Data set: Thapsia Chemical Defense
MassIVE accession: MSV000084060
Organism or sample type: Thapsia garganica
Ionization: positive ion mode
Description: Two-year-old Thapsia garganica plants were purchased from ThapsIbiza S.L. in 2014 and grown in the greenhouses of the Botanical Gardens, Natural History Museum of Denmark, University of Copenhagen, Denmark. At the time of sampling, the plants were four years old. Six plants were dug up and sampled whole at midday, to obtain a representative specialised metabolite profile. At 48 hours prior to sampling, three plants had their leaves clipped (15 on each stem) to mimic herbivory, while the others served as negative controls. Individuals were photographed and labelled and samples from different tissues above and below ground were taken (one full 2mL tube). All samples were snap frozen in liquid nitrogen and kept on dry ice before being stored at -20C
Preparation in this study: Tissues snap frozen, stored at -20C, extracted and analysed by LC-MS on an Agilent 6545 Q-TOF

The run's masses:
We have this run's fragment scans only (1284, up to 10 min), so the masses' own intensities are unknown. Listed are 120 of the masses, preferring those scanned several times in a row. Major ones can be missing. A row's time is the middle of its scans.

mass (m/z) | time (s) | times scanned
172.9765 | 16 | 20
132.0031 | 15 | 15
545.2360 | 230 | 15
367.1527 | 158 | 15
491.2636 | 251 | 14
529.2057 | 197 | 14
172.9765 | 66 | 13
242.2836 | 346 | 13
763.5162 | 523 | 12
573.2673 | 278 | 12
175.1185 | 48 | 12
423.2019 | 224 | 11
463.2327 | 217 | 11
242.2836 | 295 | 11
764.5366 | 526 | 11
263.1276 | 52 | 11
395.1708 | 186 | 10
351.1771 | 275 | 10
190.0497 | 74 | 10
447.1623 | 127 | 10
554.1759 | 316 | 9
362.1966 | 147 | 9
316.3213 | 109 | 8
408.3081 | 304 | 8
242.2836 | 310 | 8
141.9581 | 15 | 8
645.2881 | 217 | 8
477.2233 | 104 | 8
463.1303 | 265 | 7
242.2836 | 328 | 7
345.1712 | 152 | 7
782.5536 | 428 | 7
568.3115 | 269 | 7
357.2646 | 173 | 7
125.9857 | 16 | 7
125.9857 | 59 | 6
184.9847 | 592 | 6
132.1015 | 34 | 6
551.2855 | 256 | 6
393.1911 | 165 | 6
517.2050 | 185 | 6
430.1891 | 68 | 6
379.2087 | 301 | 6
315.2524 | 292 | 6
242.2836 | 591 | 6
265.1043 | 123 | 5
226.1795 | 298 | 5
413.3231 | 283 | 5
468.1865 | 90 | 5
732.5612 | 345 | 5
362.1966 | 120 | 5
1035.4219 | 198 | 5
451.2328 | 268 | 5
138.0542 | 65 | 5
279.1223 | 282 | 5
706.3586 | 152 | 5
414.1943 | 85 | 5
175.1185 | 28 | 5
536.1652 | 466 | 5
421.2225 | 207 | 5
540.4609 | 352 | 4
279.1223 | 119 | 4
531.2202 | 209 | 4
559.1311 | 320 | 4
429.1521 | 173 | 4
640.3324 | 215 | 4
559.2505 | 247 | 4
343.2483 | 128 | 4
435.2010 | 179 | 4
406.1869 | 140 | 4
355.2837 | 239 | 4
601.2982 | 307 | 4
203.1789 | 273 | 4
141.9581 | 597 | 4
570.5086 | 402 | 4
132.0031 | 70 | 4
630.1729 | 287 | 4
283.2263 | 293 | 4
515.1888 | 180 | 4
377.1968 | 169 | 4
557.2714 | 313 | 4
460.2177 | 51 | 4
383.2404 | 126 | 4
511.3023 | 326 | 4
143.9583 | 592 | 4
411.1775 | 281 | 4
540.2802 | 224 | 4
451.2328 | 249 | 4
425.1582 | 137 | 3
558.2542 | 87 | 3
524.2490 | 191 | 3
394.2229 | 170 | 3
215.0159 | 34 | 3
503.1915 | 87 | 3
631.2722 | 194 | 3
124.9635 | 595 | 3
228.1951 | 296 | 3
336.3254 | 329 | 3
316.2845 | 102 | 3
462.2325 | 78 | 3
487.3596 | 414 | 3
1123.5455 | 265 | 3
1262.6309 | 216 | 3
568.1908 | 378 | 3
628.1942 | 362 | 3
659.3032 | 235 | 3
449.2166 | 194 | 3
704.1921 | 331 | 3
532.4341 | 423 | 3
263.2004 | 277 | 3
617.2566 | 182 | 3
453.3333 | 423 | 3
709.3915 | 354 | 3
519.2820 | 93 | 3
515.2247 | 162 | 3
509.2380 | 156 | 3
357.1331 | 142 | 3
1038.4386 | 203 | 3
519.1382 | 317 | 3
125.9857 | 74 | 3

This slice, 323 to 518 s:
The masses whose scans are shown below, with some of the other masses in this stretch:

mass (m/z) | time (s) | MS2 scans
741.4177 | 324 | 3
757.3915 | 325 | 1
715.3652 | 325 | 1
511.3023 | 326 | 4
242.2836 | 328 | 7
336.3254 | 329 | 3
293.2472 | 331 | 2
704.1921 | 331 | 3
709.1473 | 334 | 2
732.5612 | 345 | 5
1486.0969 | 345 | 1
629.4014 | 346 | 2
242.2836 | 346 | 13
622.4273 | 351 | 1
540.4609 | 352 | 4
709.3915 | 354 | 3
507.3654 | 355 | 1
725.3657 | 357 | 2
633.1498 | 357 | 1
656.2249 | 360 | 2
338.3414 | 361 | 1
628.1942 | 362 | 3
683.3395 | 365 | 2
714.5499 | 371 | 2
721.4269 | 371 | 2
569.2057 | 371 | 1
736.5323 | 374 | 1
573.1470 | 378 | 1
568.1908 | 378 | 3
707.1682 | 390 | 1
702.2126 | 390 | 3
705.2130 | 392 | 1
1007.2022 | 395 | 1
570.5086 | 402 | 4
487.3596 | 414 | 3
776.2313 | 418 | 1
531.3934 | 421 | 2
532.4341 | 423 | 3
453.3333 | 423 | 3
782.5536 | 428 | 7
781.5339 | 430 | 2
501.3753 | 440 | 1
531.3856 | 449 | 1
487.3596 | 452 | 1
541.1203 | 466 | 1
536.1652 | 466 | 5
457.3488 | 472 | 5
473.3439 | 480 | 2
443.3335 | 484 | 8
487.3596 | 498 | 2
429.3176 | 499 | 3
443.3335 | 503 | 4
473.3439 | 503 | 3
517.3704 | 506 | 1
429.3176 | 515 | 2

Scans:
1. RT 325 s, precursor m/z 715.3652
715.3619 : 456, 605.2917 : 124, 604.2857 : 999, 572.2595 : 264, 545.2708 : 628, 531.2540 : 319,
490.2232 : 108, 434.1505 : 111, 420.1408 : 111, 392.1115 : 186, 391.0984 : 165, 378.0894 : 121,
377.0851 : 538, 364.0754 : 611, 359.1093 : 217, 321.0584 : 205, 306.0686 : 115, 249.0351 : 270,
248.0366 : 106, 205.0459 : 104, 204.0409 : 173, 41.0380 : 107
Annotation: Low-mass fragments fit 41.0380 C3H5+. Tentative formulas, best first: C32H60O15P+ 0.10.

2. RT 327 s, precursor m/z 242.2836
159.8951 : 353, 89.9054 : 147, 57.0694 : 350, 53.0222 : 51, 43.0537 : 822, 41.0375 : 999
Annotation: Ion formula C16H36N+; adduct and structure open.
Peaks: 41.0375 C3H5+ | 43.0537 C3H7+ | 57.0694 C4H9+

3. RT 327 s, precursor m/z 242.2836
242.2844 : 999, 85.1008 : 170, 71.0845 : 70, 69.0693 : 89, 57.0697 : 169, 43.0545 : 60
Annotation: Ion formula C16H36N+; adduct and structure open.
Peaks: 43.0545 C3H7+ | 57.0697 C4H9+ | 69.0693 C5H9+ | 71.0845 C5H11+ | 85.1008 C6H13+ | 242.2844 precursor

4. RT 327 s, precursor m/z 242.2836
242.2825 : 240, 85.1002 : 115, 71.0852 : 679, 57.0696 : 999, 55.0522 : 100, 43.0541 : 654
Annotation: Ion formula C16H36N+; adduct and structure open.
Peaks: 43.0541 C3H7+ | 57.0696 C4H9+ | 71.0852 C5H11+ | 85.1002 C6H13+ | 242.2825 precursor

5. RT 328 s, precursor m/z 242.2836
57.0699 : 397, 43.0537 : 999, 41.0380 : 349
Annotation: Ion formula C16H36N+; adduct and structure open.
Peaks: 41.0380 C3H5+ | 43.0537 C3H7+ | 57.0699 C4H9+

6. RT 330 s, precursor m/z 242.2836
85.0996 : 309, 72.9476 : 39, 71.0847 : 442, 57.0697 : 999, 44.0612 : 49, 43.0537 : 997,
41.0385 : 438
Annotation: Ion formula C16H36N+; adduct and structure open.
Peaks: 41.0385 C3H5+ | 43.0537 C3H7+ | 57.0697 C4H9+ | 71.0847 C5H11+

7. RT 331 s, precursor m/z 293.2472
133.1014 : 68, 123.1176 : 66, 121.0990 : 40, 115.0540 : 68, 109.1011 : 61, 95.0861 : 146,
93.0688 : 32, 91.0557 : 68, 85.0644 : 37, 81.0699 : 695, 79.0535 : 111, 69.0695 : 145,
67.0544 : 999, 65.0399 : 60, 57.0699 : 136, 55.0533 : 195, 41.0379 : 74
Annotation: Ion formula C19H33O2+; adduct and structure open. Class: Fatty Acyls.
Peaks: 41.0379 C3H5+ | 55.0533 C4H7+ | 57.0699 C4H9+ | 67.0544 C5H7+ | 69.0695 C5H9+ | 79.0535 C6H7+ | 81.0699 C6H9+ | 95.0861 C7H11+ | 109.1011 C8H13+ | 115.0540 C9H7+ | 123.1176 C9H15+ | 133.1014 C10H13+

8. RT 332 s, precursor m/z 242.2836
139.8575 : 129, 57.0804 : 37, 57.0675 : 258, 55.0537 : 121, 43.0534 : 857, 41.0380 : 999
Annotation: Ion formula C16H36N+; adduct and structure open.
Peaks: 41.0380 C3H5+ | 43.0534 C3H7+ | 55.0537 C4H7+

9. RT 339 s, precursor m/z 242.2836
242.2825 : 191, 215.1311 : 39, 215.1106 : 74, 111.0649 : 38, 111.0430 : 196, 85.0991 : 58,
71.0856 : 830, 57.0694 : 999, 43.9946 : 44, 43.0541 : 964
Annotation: Ion formula C16H36N+; adduct and structure open.
Peaks: 43.0541 C3H7+ | 57.0694 C4H9+ | 71.0856 C5H11+ | 242.2825 precursor

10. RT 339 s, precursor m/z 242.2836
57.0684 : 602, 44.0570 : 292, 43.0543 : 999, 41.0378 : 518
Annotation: Ion formula C16H36N+; adduct and structure open.
Peaks: 41.0378 C3H5+ | 43.0543 C3H7+

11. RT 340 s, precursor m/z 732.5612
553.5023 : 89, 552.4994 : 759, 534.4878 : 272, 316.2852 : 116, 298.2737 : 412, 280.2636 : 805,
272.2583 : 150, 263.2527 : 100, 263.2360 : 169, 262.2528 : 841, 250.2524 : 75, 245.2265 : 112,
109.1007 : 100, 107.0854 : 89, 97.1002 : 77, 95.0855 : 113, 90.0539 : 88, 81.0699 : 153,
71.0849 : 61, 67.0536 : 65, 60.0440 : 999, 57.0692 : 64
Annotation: Likely formula C40H77NO10 ([M+H]+, ion C40H78NO10+).
Peaks: 57.0692 C4H9+ | 60.0440 C2H6NO+ | 67.0536 C5H7+ | 71.0849 C5H11+ | 81.0699 C6H9+ | 90.0539 C3H8NO2+ | 95.0855 C7H11+ | 97.1002 C7H13+ | 107.0854 C8H11+ | 109.1007 C8H13+ | 245.2265 C18H29+ | 250.2524 C17H32N+ | 262.2528 C18H32N+ | 263.2360 C18H31O+ | 272.2583 C16H34NO2+ | 280.2636 C18H34NO+ | 298.2737 C18H36NO2+ | 316.2852 C18H38NO3+ | 534.4878 C34H64NO3+ | 552.4994 C34H66NO4+

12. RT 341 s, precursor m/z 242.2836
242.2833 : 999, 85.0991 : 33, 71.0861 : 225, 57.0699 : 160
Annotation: Ion formula C16H36N+; adduct and structure open.
Peaks: 57.0699 C4H9+ | 71.0861 C5H11+ | 242.2833 precursor

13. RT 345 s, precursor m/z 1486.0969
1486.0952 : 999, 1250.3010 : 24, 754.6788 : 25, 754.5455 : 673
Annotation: Comes out with scan 11, and the two masses fit one molecule, C40H77NO10, as [M+H]+ there and [2M+Na]+ here. That would make the ion C80H154N2NaO20+.

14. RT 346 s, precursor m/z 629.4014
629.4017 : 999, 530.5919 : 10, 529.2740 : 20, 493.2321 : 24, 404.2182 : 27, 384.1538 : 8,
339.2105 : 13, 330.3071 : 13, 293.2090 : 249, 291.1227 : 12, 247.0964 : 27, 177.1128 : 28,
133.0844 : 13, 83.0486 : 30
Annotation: Tentative formulas, best first: C30H62O11P+ 0.23; C35H58NaO8+ 0.15.

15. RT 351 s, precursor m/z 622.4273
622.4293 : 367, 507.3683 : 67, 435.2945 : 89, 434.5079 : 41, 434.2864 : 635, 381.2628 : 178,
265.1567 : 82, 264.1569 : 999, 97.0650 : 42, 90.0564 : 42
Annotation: Tentative formulas, best first: C35H60NO8+ 0.09.

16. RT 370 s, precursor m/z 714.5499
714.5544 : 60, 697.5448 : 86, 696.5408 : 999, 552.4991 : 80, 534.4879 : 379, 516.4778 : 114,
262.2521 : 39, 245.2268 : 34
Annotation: Tentatively the lipid HexCer 34:2;O3 (C40H75NO9, [M+H]+).
Peaks: 516.4778 C34H62NO2+ | 534.4879 C34H64NO3+ | 552.4991 C34H66NO4+ | 696.5408 C40H74NO8+ loss of H2O | 714.5544 precursor

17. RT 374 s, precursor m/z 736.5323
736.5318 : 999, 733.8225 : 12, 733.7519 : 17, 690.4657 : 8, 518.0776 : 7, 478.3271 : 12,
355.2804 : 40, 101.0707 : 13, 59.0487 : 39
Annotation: Comes out with scan 16, and together they fit one molecule, C40H75NO9, as [M+H]+ there and [M+Na]+ here. Tentatively the lipid HexCer 34:2;O3 (C40H75NO9, [M+Na]+). Another ion of the same compound would help confirm this.
Peaks: 59.0487 C3H7O+ | 355.2804 C19H40NaO4+ | 736.5318 precursor

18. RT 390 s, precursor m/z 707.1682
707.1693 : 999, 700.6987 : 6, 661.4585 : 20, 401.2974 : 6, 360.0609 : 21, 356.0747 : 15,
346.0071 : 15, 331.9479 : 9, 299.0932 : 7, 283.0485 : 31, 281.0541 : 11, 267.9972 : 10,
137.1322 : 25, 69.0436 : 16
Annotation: Low-mass fragments fit 137.1322 C10H17+, 69.0436 C3H5N2+.

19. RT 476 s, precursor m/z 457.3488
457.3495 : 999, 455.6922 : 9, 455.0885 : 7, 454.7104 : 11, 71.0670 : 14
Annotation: Tentative composition C24H50NaO6+. This scan alone may not settle the call.

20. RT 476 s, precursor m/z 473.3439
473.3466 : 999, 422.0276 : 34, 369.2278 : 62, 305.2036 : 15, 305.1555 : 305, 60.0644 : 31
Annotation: Likely Hexaethylene glycol monododecyl ether, CCCCCCCCCCCCOCCOCCOCCOCCOCCOCCO or a close isomer (C24H50O7, [M+Na]+).
Peaks: 305.1555 C12H26NaO7+ | 473.3466 precursor

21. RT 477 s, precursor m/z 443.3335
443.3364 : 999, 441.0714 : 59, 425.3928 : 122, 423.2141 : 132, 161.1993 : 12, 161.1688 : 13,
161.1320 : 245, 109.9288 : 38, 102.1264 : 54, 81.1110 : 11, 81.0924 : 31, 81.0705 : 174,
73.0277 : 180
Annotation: Tentative composition C23H48NaO6+. This scan alone may not settle the call.
Chance of each structure for C23H48O6 [M+Na]+: 2-[2-[2-[2-(2-tridecoxyethoxy)ethoxy]ethoxy]ethoxy]ethanol, CCCCCCCCCCCCCOCCOCCOCCOCCOCCO, p=0.19 | CC(C)CCCCCCCCCCOCCOCCOCCOCCOCCO, p=0.04 | something else, p=0.77
Peaks: 73.0277 C3H5O2+ | 81.0705 C6H9+ | 161.1320 C12H17+ | 443.3364 precursor

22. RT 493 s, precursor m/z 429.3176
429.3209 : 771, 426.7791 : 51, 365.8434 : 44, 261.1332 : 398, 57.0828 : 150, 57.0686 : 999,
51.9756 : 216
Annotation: Tentative composition C22H46NaO6+. This scan alone may not settle the call.
Peaks: 57.0686 C4H9+ | 429.3209 precursor

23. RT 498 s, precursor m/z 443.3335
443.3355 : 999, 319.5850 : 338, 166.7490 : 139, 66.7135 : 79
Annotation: Tentative composition C23H48NaO6+. This scan alone may not settle the call.

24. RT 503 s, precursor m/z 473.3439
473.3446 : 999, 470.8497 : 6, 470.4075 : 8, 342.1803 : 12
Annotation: Tentative composition C24H50NaO7+. This scan alone may not settle the call.

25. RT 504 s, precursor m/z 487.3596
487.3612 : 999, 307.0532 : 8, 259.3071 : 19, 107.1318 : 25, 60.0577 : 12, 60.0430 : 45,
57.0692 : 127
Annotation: Tentative composition C25H52NaO7+. This scan alone may not settle the call.
Chance of each structure for C25H52O7 [M+Na]+: CCCCCCCCCCCCCOCCOCCOCCOCCOCCOCCO, p=0.35 | CC(C)CCCCCCCCCCOCCOCCOCCOCCOCCOCCO, p=0.03 | something else, p=0.62
Peaks: 57.0692 C4H9+ | 487.3612 precursor

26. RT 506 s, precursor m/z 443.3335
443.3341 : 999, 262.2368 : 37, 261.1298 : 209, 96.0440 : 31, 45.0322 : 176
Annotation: Tentative composition C23H48NaO6+. This scan alone may not settle the call.
Chance of each structure for C23H48O6 [M+Na]+: 2-[2-[2-[2-(2-tridecoxyethoxy)ethoxy]ethoxy]ethoxy]ethanol, CCCCCCCCCCCCCOCCOCCOCCOCCOCCO, p=0.19 | CC(C)CCCCCCCCCCOCCOCCOCCOCCOCCO, p=0.03 | CCCCCCCCCC(CCC)OCCOCCOCCOCCOCCO, p=0.03 | something else, p=0.75
Peaks: 45.0322 C2H5O+ | 261.1298 C10H22NaO6+ | 443.3341 precursor

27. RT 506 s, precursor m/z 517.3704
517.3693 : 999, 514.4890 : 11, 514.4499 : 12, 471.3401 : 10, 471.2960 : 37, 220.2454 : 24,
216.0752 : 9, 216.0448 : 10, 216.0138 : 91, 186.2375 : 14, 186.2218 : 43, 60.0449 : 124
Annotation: Tentative composition C26H54NaO8+. This scan alone may not settle the call.

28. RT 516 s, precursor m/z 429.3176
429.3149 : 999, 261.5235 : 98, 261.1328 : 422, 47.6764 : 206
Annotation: Tentative composition C22H46NaO6+. This scan alone may not settle the call.

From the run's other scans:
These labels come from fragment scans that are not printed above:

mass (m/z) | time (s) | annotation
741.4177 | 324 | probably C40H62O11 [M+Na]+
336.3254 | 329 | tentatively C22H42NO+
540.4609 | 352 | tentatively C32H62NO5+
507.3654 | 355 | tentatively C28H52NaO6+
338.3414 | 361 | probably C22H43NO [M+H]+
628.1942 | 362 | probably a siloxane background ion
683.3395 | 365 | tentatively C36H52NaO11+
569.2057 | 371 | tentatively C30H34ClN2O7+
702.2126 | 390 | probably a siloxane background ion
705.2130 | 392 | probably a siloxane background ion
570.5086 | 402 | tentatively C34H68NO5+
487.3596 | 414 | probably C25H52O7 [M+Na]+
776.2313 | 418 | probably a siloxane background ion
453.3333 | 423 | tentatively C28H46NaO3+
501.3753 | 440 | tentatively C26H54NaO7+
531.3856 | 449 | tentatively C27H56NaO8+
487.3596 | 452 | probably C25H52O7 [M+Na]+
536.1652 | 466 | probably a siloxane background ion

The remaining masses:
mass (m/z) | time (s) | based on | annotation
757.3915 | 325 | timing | probably [M+K]+ of the molecule that gives 741.4177 (C40H62O11)
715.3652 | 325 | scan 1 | unknown
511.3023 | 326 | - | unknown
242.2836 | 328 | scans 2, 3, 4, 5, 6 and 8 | C16H36N+
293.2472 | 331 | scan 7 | C19H33O2+
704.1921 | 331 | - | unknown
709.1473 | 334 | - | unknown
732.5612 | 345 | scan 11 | probably C40H77NO10 [M+H]+
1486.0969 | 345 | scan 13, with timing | probably [2M+Na]+ of the molecule that gives 732.5612 (C40H77NO10)
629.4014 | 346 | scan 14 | unknown
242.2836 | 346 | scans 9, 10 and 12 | C16H36N+
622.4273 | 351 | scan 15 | unknown
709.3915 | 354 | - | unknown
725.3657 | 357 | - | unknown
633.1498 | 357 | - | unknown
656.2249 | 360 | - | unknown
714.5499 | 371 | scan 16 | tentatively HexCer 34:2;O3, C40H75NO9 [M+H]+
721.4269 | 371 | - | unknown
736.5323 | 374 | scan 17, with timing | probably [M+Na]+ of the molecule that gives 714.5499 (tentatively HexCer 34:2;O3)
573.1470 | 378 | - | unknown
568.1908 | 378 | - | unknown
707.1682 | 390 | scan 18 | unknown
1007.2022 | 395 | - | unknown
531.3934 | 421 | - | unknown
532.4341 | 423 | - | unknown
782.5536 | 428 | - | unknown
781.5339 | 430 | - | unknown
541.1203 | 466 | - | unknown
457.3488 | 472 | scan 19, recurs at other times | tentatively C24H50NaO6+ (perhaps background, or a peak's tail)
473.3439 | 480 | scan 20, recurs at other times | likely Hexaethylene glycol monododecyl ether or an isomer, C24H50O7 [M+Na]+, usually a lab contaminant (perhaps background, or a peak's tail)
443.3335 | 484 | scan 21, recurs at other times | tentatively C23H48NaO6+ (perhaps background, or a peak's tail)
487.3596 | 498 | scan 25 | tentatively C25H52NaO7+
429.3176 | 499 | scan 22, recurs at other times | tentatively C22H46NaO6+ (perhaps background, or a peak's tail)
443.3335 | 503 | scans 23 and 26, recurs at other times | tentatively C23H48NaO6+ (perhaps background, or a peak's tail)
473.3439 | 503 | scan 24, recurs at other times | tentatively C24H50NaO7+ (perhaps background, or a peak's tail)
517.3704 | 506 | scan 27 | tentatively C26H54NaO8+
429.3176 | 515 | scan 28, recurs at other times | tentatively C22H46NaO6+ (perhaps background, or a peak's tail)

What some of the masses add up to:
- At 324 s, 2 masses probably come from one molecule, C40H62O11: 741.4177 [M+Na]+ and 757.3915 [M+K]+.
- At 345 s, 2 masses probably come from one molecule, C40H77NO10: 732.5612 [M+H]+ and 1486.0969 [2M+Na]+.
- At 371 s, 2 masses probably come from one molecule, tentatively HexCer 34:2;O3 (C40H75NO9): 714.5499 [M+H]+ and 736.5323 [M+Na]+.